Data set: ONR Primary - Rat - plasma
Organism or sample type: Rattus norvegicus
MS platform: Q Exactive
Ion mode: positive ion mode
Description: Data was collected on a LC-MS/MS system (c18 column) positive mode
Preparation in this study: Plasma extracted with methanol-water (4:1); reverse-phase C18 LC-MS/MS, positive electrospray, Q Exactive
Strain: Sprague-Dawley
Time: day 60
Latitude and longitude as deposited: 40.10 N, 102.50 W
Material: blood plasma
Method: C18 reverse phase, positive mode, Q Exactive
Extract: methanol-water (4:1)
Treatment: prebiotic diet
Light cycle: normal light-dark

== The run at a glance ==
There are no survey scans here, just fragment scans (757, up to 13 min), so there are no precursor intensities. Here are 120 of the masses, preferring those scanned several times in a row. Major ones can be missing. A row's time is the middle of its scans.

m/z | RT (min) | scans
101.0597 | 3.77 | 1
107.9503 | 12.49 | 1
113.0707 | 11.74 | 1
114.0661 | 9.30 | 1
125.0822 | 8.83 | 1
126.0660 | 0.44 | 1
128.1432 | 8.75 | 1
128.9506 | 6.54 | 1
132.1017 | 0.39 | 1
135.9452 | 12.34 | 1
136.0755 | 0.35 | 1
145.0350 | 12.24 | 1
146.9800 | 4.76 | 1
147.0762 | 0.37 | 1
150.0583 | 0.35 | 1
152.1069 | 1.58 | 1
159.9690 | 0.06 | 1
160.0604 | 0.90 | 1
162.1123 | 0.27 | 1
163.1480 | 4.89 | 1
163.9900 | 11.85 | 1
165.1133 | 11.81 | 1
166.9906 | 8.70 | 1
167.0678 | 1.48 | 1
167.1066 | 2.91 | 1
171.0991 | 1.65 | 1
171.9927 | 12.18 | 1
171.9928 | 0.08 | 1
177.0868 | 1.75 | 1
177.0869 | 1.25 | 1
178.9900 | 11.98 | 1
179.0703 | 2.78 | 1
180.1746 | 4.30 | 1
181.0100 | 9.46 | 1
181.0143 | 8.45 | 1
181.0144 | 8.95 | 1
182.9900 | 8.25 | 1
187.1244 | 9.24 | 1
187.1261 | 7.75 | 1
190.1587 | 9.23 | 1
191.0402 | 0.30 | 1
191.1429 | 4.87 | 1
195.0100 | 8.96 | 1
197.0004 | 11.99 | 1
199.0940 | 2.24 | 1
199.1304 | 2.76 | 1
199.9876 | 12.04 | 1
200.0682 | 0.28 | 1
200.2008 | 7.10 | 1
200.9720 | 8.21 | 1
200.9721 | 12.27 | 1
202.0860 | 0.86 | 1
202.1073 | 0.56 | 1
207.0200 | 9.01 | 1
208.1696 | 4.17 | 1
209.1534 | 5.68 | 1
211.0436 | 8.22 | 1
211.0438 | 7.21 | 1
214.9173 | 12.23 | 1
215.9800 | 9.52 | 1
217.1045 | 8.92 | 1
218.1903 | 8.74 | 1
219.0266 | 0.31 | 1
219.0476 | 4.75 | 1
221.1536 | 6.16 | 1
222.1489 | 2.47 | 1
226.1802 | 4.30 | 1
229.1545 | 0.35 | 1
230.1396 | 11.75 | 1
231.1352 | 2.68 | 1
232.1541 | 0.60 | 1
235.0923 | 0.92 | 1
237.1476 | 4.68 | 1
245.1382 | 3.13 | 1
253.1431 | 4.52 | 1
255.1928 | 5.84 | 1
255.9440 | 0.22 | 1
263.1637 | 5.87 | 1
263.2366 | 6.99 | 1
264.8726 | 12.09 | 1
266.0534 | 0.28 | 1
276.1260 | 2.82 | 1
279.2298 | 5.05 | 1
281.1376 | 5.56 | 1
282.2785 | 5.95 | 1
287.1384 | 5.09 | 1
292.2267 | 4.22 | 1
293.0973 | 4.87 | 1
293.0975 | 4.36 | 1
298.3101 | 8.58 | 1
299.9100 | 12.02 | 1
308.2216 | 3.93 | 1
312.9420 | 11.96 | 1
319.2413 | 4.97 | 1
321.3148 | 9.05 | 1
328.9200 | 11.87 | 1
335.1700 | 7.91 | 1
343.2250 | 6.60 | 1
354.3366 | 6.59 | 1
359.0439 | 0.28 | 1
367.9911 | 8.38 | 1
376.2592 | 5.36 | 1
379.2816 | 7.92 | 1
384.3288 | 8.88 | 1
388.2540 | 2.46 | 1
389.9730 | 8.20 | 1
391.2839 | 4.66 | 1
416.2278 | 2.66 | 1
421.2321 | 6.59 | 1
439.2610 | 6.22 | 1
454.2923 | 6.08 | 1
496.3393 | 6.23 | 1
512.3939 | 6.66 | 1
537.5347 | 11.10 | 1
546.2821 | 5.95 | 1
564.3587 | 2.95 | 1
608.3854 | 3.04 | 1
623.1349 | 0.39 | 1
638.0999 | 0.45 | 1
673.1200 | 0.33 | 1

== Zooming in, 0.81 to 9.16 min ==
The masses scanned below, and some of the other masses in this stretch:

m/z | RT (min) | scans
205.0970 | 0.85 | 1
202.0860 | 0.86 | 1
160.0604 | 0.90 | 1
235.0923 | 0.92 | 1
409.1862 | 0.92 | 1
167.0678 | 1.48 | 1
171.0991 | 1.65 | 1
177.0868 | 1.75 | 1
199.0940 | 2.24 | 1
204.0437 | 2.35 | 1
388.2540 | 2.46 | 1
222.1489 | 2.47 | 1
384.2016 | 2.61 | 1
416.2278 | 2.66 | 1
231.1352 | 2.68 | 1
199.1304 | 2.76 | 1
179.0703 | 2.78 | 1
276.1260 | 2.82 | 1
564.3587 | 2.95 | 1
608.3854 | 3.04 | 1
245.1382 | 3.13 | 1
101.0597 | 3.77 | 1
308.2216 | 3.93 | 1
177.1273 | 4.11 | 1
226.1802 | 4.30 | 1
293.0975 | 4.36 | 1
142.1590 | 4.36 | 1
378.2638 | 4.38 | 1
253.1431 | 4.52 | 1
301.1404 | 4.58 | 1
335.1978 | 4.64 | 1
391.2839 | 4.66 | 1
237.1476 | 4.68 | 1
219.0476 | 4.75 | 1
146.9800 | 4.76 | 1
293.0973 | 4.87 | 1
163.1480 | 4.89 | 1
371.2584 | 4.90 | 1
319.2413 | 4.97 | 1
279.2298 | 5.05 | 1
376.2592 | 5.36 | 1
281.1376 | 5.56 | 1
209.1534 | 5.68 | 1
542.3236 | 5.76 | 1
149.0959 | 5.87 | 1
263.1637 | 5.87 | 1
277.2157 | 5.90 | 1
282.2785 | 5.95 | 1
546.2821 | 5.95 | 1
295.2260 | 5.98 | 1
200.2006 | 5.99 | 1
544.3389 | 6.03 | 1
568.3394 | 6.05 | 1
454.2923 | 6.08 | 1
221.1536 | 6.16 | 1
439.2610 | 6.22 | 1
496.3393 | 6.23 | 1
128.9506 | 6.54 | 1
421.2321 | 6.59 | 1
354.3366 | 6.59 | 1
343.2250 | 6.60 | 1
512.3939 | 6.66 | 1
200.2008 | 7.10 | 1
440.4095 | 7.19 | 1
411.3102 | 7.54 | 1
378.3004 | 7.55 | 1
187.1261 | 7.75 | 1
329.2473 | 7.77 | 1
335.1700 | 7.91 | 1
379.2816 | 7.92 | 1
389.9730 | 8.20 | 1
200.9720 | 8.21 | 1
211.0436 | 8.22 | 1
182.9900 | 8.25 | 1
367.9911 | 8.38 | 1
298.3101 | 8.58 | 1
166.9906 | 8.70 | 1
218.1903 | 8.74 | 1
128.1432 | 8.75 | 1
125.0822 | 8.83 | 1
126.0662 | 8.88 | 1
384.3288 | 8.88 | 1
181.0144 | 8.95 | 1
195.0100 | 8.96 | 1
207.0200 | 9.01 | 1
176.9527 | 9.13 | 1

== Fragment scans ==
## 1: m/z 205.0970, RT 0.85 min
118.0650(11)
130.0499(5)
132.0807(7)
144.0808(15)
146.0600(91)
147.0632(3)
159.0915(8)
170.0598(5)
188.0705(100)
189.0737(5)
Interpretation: Level 2: Tryptophan | C11H12N2O2 | [M+H]+ | NC(Cc1c[nH]c2ccccc12)C(=O)O The spectrum does not separate it from O=C(O)CNCc1c[nH]c2ccccc12. (Organoheterocyclic compounds / Indoles and derivatives).
Annotated peaks: m/z 118.0650 C8H8N+ (loss of C3H5NO2) | m/z 132.0807 C9H10N+ (loss of C2H3NO2) | m/z 144.0808 C10H10N+ (loss of CH3NO2) | m/z 146.0600 C9H8NO+ (loss of C2H5NO) | m/z 159.0915 C10H11N2+ (loss of CH2O2) | m/z 170.0598 C11H8NO+ (loss of H2O + NH3) | m/z 188.0705 C11H10NO2+ (loss of NH3)

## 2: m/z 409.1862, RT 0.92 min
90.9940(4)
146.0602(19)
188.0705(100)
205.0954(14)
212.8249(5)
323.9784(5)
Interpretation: Elutes with scan 1, and together they fit one molecule, C11H12N2O2, as [M+H]+ there and [2M+H]+ here. The ion is then C22H25N4O4+.
Annotated peaks: m/z 146.0602 C9H8NO+ | m/z 188.0705 C11H10NO2+

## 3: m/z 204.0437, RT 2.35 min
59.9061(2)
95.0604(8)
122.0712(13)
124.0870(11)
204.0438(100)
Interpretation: Likely formula C6H9N3O3S ([M+H]+, ion C6H10N3O3S+). (p = 0.91).
Annotated peaks: m/z 95.0604 C5H7N2+ | m/z 122.0712 C6H8N3+ (loss of H2O3S) | m/z 124.0870 C6H10N3+ (loss of SO3) | m/z 204.0438 C6H10N3O3S+ (precursor)

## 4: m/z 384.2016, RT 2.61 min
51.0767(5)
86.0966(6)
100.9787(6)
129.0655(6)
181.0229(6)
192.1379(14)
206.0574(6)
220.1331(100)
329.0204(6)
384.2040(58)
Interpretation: By mass alone: 129.0655 C5H9N2O2+, 86.0966 C5H12N+.

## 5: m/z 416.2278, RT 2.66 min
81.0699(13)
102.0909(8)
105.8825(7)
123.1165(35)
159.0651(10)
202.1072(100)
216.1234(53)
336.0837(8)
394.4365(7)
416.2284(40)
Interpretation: Likely formula C20H33NO8 ([M+H]+, ion C20H34NO8+). (p = 0.91).
Annotated peaks: m/z 81.0699 C6H9+ | m/z 102.0909 C5H12NO+ | m/z 123.1165 C9H15+ | m/z 159.0651 C7H11O4+ | m/z 202.1072 C9H16NO4+ | m/z 216.1234 C10H18NO4+ | m/z 416.2284 C20H34NO8+ (precursor)

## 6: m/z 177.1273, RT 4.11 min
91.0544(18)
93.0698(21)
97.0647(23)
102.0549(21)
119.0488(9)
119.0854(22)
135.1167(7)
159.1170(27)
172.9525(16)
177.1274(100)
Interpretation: Ion formula C12H17O+; adduct and structure open. (p = 1.00).
Annotated peaks: m/z 91.0544 C7H7+ (loss of C5H10O) | m/z 93.0698 C7H9+ (loss of C5H8O) | m/z 97.0647 C6H9O+ (loss of C6H8) | m/z 119.0488 C8H7O+ (loss of C4H10) | m/z 119.0854 C9H11+ (loss of C3H6O) | m/z 135.1167 C10H15+ (loss of C2H2O) | m/z 159.1170 C12H15+ (loss of H2O) | m/z 177.1274 C12H17O+ (precursor)

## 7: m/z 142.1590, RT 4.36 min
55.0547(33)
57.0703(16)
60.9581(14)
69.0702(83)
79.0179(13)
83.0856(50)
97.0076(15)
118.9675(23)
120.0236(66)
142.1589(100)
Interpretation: Ion formula C9H20N+; adduct and structure open. (p = 1.00).
Annotated peaks: m/z 55.0547 C4H7+ (loss of C5H13N) | m/z 57.0703 C4H9+ (loss of C5H11N) | m/z 69.0702 C5H9+ (loss of C4H11N) | m/z 83.0856 C6H11+ (loss of C3H9N) | m/z 142.1589 C9H20N+ (precursor)

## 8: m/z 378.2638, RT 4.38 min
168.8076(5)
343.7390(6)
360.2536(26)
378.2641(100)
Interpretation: Ion formula C22H36NO4+; adduct and structure open. (p = 0.97).
Candidates for C22H35NO4 [M+H]+, with the chance of each: CCN1CC2(C)CCC(O)C34C1C(CC23)C12CCC(CC14)C(O)(CO)C2O (0.11) | CCN1CC2(C)C(O)CCC34C1C(CC23)C12CCC(CC41)C(O)(CO)C2O (0.04) | none of these (0.85)
Annotated peaks: m/z 360.2536 C22H34NO3+ (loss of H2O) | m/z 378.2641 C22H36NO4+ (precursor)

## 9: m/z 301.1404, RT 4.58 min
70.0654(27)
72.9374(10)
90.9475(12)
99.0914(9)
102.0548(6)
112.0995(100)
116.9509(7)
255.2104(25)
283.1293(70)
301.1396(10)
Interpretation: Best ion formula, uncertain: C14H17N6O2+. (p = 0.56).
Candidates for C14H16N6O2 [M+H]+, with the chance of each: 5-nitro-2-N-phenyl-6-pyrrolidin-1-ylpyrimidine-2,4-diamine, Nc1nc(Nc2ccccc2)nc(N2CCCC2)c1[N+](=O)[O-] (0.18) | none of these (0.82)
Annotated peaks: m/z 70.0654 C4H8N+ | m/z 99.0914 C5H11N2+ | m/z 102.0548 C4H8NO2+ | m/z 283.1293 C14H15N6O+ (loss of H2O) | m/z 301.1396 C14H17N6O2+ (precursor)

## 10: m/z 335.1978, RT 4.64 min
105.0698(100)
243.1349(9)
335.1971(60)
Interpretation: Likely formula C19H22N6 ([M+H]+, ion C19H23N6+). (p = 0.97).
Candidates for C19H22N6 [M+H]+, with the chance of each: 2-N,4-N-bis(2-phenylethyl)-1,3,5-triazine-2,4,6-triamine, Nc1nc(NCCc2ccccc2)nc(NCCc2ccccc2)n1 (0.05) | Cc1ccccc1CNc1nc(N)nc(NCc2ccccc2C)n1 (in silico) (0.05) | Cc1ccc(CNc2nc(N)nc(NCc3ccc(C)cc3)n2)cc1 (in silico) (0.03) | none of these (0.87)
Annotated peaks: m/z 105.0698 C8H9+ | m/z 243.1349 C12H15N6+ (loss of C7H8) | m/z 335.1971 C19H23N6+ (precursor)

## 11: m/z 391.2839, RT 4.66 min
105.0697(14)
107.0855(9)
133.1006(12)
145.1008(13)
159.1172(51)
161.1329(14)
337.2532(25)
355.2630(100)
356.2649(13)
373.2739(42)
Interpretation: Ion formula C24H39O4+; adduct and structure open. (p = 0.99). Likely class: Steroids and steroid derivatives.
Annotated peaks: m/z 105.0697 C8H9+ | m/z 107.0855 C8H11+ | m/z 133.1006 C10H13+ | m/z 145.1008 C11H13+ | m/z 159.1172 C12H15+ | m/z 161.1329 C12H17+ | m/z 337.2532 C24H33O+ (loss of 3 H2O) | m/z 355.2630 C24H35O2+ (loss of 2 H2O) | m/z 373.2739 C24H37O3+ (loss of H2O)

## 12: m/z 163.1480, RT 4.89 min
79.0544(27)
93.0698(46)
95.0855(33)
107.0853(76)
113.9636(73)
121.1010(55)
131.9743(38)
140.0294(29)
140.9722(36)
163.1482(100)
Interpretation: Ion formula C12H19+; adduct and structure open. (p = 0.99).
Annotated peaks: m/z 79.0544 C6H7+ (loss of C6H12) | m/z 93.0698 C7H9+ (loss of C5H10) | m/z 95.0855 C7H11+ (loss of C5H8) | m/z 107.0853 C8H11+ (loss of C4H8) | m/z 121.1010 C9H13+ (loss of C3H6) | m/z 163.1482 C12H19+ (precursor)

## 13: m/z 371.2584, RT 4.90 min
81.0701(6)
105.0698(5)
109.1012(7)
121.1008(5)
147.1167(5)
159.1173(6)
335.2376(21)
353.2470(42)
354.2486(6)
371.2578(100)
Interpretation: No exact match. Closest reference: 12-Ketolithocholic acid, CC(CCC(=O)O)C1CCC2C3CCC4CC(O)CCC4(C)C3CC(=O)C12C ([M+H-H2O]+ 373.2737), shifted by -2.0157 (-H2). That gives C24H35O3+. The scaffold is a hypothesis.
Annotated peaks: m/z 81.0701 C6H9+ | m/z 105.0698 C8H9+ | m/z 109.1012 C8H13+ | m/z 121.1008 C9H13+ | m/z 147.1167 C11H15+ | m/z 159.1173 C12H15+ | m/z 335.2376 C24H31O+ (loss of 2 H2O) | m/z 353.2470 C24H33O2+ (loss of H2O) | m/z 371.2578 C24H35O3+ (precursor)

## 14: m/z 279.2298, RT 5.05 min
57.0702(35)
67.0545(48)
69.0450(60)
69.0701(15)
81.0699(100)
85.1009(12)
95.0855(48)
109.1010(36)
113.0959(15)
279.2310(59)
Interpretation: Best ion formula, uncertain: C18H31O2+. (p = 0.80).
Annotated peaks: m/z 57.0702 C4H9+ | m/z 67.0545 C5H7+ | m/z 69.0701 C5H9+ | m/z 81.0699 C6H9+ | m/z 85.1009 C6H13+ | m/z 95.0855 C7H11+ | m/z 109.1010 C8H13+ | m/z 113.0959 C7H13O+ | m/z 279.2310 C18H31O2+ (precursor)

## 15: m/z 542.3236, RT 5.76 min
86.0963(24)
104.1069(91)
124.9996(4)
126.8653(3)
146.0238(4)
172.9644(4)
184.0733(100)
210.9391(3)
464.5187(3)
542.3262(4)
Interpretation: [M+H]+ of LPC 20:5, C28H48NO7P (rule-based lipid annotation).
Annotated peaks: m/z 86.0963 C5H12N+ | m/z 104.1069 C5H14NO+ | m/z 124.9996 C2H6O4P+ | m/z 184.0733 C5H15NO4P+ | m/z 542.3262 C28H49NO7P+ (precursor)

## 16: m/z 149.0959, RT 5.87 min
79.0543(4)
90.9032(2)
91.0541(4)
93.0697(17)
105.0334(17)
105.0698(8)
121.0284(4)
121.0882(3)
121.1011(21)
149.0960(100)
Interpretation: Ion formula C10H13O+; adduct and structure open. (p = 1.00).
Annotated peaks: m/z 79.0543 C6H7+ (loss of C4H6O) | m/z 91.0541 C7H7+ (loss of C3H6O) | m/z 93.0697 C7H9+ (loss of C3H4O) | m/z 105.0334 C7H5O+ (loss of C3H8) | m/z 105.0698 C8H9+ (loss of C2H4O) | m/z 121.1011 C9H13+ (loss of CO) | m/z 149.0960 C10H13O+ (precursor)

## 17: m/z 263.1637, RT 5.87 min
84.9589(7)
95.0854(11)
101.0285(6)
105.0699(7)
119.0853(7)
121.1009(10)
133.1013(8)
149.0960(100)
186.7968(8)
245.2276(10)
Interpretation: Ion formula C16H23O3+; adduct and structure open. (p = 0.98).
Annotated peaks: m/z 95.0854 C7H11+ | m/z 105.0699 C8H9+ | m/z 119.0853 C9H11+ | m/z 121.1009 C9H13+ | m/z 133.1013 C10H13+ | m/z 149.0960 C10H13O+

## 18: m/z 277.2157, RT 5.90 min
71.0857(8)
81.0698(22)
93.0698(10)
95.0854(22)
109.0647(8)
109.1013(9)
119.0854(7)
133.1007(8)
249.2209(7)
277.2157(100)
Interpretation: Ion formula C18H29O2+; adduct and structure open. (p = 1.00).
Candidates, with the chance of each: Bolandiol, CC12CCC3C4CCC(O)C=C4CCC3C1CCC2O as [M+H]+ (0.10) | 2-hydroxy-3-tetradec-1-enyl-2H-furan-5-one, CCCCCCCCCCCCC=CC1=CC(=O)OC1O as [M+H-H2O]+ (0.03) | none of these (0.87)
Annotated peaks: m/z 71.0857 C5H11+ | m/z 81.0698 C6H9+ | m/z 93.0698 C7H9+ | m/z 95.0854 C7H11+ | m/z 109.0647 C7H9O+ | m/z 109.1013 C8H13+ | m/z 119.0854 C9H11+ | m/z 133.1007 C10H13+ | m/z 249.2209 C17H29O+ (loss of CO) | m/z 277.2157 C18H29O2+ (precursor)

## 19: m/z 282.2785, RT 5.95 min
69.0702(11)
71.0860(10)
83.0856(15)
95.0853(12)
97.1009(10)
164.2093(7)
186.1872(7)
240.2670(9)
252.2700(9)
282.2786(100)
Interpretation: Ion formula C18H36NO+; adduct and structure open. (p = 1.00).
Annotated peaks: m/z 69.0702 C5H9+ | m/z 71.0860 C5H11+ | m/z 83.0856 C6H11+ | m/z 95.0853 C7H11+ | m/z 97.1009 C7H13+ | m/z 282.2786 C18H36NO+ (precursor)

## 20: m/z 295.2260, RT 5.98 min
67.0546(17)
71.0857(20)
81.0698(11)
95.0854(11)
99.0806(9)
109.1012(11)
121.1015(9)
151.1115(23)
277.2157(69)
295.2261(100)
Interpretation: Likely formula C18H30O3 ([M+H]+, ion C18H31O3+). (p = 0.82).
Annotated peaks: m/z 67.0546 C5H7+ | m/z 71.0857 C5H11+ | m/z 81.0698 C6H9+ | m/z 95.0854 C7H11+ | m/z 99.0806 C6H11O+ | m/z 109.1012 C8H13+ | m/z 121.1015 C9H13+ | m/z 151.1115 C10H15O+ | m/z 277.2157 C18H29O2+ (loss of H2O) | m/z 295.2261 C18H31O3+ (precursor)

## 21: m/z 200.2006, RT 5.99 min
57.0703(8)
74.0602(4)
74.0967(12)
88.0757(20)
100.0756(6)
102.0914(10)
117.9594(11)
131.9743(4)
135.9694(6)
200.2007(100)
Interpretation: Likely formula C12H25NO ([M+H]+, ion C12H26NO+). (p = 0.98).
Candidates for C12H25NO [M+H]+, with the chance of each: N,N-diethyloctanamide, CCCCCCCC(=O)N(CC)CC (0.09) | Dodecanamide, CCCCCCCCCCCC(N)=O (0.07) | none of these (0.84)
Annotated peaks: m/z 57.0703 C4H9+ | m/z 74.0602 C3H8NO+ | m/z 74.0967 C4H12N+ | m/z 88.0757 C4H10NO+ | m/z 100.0756 C5H10NO+ | m/z 102.0914 C5H12NO+ (loss of C7H14) | m/z 200.2007 C12H26NO+ (precursor)

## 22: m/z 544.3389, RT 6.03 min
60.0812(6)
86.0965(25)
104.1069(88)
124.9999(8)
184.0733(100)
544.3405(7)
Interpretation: [M+H]+ of LPC 20:4, C28H50NO7P (rule-based lipid annotation).
Annotated peaks: m/z 60.0812 C3H10N+ | m/z 86.0965 C5H12N+ | m/z 104.1069 C5H14NO+ | m/z 124.9999 C2H6O4P+ | m/z 184.0733 C5H15NO4P+ | m/z 544.3405 C28H51NO7P+ (precursor)

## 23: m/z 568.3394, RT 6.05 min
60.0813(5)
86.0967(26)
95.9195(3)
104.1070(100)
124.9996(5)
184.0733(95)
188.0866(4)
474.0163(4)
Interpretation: Lipid: LPC 22:6 (C30H50NO7P, [M+H]+).
Annotated peaks: m/z 60.0813 C3H10N+ | m/z 86.0967 C5H12N+ | m/z 104.1070 C5H14NO+ | m/z 124.9996 C2H6O4P+ | m/z 184.0733 C5H15NO4P+

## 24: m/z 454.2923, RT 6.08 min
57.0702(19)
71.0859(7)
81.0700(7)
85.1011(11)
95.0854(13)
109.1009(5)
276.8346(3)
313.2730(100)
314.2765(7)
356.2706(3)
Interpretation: lysophosphatidylethanolamine; LPE 16:0; C21H44NO7P; [M+H]+.
Annotated peaks: m/z 57.0702 C4H9+ | m/z 71.0859 C5H11+ | m/z 81.0700 C6H9+ | m/z 85.1011 C6H13+ | m/z 95.0854 C7H11+ | m/z 109.1009 C8H13+ | m/z 313.2730 C19H37O3+

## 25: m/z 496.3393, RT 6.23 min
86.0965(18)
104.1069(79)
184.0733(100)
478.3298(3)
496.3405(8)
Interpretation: lysophosphatidylcholine; LPC 16:0; C24H50NO7P; [M+H]+.
Annotated peaks: m/z 86.0965 C5H12N+ | m/z 104.1069 C5H14NO+ | m/z 184.0733 C5H15NO4P+ | m/z 496.3405 C24H51NO7P+ (precursor)

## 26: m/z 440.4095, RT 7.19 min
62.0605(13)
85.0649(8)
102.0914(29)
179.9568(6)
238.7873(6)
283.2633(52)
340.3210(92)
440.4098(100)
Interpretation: Likely formula C27H53NO3 ([M+H]+, ion C27H54NO3+). (p = 0.96).
Candidates for C27H53NO3 [M+H]+, with the chance of each: CCCCCCCCCCCCCCCC(=O)OCCN1C(C)(C)CC(O)CC1(C)C (in silico) (0.20) | none of these (0.80)
Annotated peaks: m/z 62.0605 C2H8NO+ | m/z 85.0649 C5H9O+ | m/z 102.0914 C5H12NO+ | m/z 283.2633 C18H35O2+ | m/z 340.3210 C21H42NO2+ | m/z 440.4098 C27H54NO3+ (precursor)

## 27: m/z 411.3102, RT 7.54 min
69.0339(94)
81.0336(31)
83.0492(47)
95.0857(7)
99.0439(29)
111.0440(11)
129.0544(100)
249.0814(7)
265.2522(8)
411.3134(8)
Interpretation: Ion formula C24H43O5+; adduct and structure open. (p = 0.93).
Annotated peaks: m/z 69.0339 C4H5O+ | m/z 81.0336 C5H5O+ | m/z 83.0492 C5H7O+ | m/z 95.0857 C7H11+ | m/z 99.0439 C5H7O2+ | m/z 111.0440 C6H7O2+ | m/z 129.0544 C6H9O3+ | m/z 265.2522 C18H33O+ | m/z 411.3134 C24H43O5+ (precursor)

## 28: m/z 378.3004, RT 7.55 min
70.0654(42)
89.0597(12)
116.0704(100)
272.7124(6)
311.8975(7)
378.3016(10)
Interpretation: Ion formula C23H40NO3+; adduct and structure open. (p = 1.00).
Annotated peaks: m/z 70.0654 C4H8N+ | m/z 116.0704 C5H10NO2+ | m/z 378.3016 C23H40NO3+ (precursor)

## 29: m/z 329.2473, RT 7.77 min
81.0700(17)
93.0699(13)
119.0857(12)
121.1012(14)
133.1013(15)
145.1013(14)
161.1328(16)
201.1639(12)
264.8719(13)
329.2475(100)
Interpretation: Ion formula C22H33O2+; adduct and structure open. (p = 1.00). Likely class: Fatty Acyls.
Annotated peaks: m/z 81.0700 C6H9+ | m/z 93.0699 C7H9+ | m/z 119.0857 C9H11+ | m/z 121.1012 C9H13+ | m/z 133.1013 C10H13+ | m/z 145.1013 C11H13+ | m/z 161.1328 C12H17+ | m/z 201.1639 C15H21+ | m/z 329.2475 C22H33O2+ (precursor)

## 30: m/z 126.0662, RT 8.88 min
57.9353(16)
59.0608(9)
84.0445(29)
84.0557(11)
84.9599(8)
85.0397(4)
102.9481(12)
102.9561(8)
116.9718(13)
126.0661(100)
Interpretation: Likely formula C5H7N3O ([M+H]+, ion C5H8N3O+).

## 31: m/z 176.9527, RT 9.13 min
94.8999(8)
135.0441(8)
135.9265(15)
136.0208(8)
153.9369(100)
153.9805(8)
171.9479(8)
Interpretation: Likely inorganic or metal-containing ion. (p = 0.80)

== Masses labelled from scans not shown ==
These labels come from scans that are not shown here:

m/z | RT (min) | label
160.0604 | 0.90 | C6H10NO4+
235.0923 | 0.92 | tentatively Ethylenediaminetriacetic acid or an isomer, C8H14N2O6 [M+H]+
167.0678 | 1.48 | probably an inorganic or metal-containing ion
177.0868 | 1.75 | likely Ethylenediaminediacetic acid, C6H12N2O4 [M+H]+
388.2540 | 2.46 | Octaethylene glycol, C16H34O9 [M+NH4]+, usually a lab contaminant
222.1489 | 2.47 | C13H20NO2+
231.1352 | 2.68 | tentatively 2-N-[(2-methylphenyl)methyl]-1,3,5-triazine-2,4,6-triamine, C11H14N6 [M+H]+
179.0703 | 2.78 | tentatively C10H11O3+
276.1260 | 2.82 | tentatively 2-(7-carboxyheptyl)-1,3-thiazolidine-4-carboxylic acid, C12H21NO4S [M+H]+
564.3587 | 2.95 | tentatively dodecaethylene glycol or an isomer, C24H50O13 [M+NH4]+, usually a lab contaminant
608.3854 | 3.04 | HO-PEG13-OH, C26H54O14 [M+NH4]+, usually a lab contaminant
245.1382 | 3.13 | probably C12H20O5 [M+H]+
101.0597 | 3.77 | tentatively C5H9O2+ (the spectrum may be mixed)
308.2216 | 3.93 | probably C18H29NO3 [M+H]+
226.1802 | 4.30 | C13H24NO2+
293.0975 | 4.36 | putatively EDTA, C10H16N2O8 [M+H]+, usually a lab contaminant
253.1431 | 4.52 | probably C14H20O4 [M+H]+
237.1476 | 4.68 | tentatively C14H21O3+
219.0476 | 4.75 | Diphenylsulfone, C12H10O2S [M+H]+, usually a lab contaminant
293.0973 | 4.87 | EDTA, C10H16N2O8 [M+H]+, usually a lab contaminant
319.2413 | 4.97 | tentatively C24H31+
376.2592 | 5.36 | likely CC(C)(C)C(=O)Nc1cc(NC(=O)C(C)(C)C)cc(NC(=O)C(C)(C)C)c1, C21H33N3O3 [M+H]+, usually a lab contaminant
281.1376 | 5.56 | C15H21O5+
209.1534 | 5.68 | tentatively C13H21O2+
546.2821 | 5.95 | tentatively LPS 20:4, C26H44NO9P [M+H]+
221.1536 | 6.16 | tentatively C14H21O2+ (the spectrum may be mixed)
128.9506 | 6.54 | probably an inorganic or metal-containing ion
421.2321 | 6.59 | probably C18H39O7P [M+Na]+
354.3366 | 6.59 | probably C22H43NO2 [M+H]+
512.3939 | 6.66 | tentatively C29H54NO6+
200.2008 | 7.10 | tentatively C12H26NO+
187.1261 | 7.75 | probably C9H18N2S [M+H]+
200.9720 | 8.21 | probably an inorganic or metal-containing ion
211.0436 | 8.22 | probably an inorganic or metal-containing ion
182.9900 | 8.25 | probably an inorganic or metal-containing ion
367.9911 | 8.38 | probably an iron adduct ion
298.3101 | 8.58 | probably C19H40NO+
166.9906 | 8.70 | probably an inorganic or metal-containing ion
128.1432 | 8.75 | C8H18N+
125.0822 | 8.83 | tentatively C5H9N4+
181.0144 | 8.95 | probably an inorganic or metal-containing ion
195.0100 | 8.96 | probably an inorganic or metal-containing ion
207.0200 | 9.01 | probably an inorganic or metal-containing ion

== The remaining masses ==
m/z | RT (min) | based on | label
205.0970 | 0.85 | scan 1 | putatively Tryptophan or an isomer, C11H12N2O2 [M+H]+
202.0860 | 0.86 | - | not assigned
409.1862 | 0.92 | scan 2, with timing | probably [2M+H]+ of the molecule that gives 205.0970 (putatively Tryptophan or an isomer)
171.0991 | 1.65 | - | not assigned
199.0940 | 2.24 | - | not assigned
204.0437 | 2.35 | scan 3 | probably C6H9N3O3S [M+H]+
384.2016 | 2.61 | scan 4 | not assigned
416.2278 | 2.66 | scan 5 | probably C20H33NO8 [M+H]+
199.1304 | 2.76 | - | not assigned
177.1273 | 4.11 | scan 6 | C12H17O+
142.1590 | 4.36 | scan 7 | C9H20N+
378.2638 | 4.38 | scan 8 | C22H36NO4+
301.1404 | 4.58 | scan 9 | tentatively C14H17N6O2+
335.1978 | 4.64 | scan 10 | probably C19H22N6 [M+H]+
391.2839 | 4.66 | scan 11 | C24H39O4+
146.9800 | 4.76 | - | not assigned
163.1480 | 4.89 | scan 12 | C12H19+
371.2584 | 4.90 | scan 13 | C24H35O3+
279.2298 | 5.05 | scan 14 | tentatively C18H31O2+
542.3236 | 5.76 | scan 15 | LPC 20:5, C28H48NO7P [M+H]+
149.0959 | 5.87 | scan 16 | C10H13O+
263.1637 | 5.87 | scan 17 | C16H23O3+
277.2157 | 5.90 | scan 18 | C18H29O2+
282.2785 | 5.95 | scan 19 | C18H36NO+
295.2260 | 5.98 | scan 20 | probably C18H30O3 [M+H]+
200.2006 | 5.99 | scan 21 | probably C12H25NO [M+H]+
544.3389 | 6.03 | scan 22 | LPC 20:4, C28H50NO7P [M+H]+
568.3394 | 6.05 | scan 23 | LPC 22:6, C30H50NO7P [M+H]+
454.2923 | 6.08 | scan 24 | LPE 16:0, C21H44NO7P [M+H]+
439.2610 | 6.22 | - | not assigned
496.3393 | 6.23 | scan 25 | LPC 16:0, C24H50NO7P [M+H]+
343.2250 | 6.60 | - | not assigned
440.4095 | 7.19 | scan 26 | probably C27H53NO3 [M+H]+
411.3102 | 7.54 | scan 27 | C24H43O5+
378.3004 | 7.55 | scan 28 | C23H40NO3+
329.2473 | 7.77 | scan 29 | C22H33O2+
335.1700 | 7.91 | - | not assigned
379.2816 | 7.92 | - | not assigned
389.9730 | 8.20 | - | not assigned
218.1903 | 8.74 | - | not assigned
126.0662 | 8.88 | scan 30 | probably C5H7N3O [M+H]+
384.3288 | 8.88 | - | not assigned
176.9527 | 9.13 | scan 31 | probably an inorganic or metal-containing ion

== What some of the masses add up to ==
- At 0.85 min, 2 masses probably come from one molecule, putatively Tryptophan or an isomer (C11H12N2O2): 205.0970 [M+H]+ and 409.1862 [2M+H]+.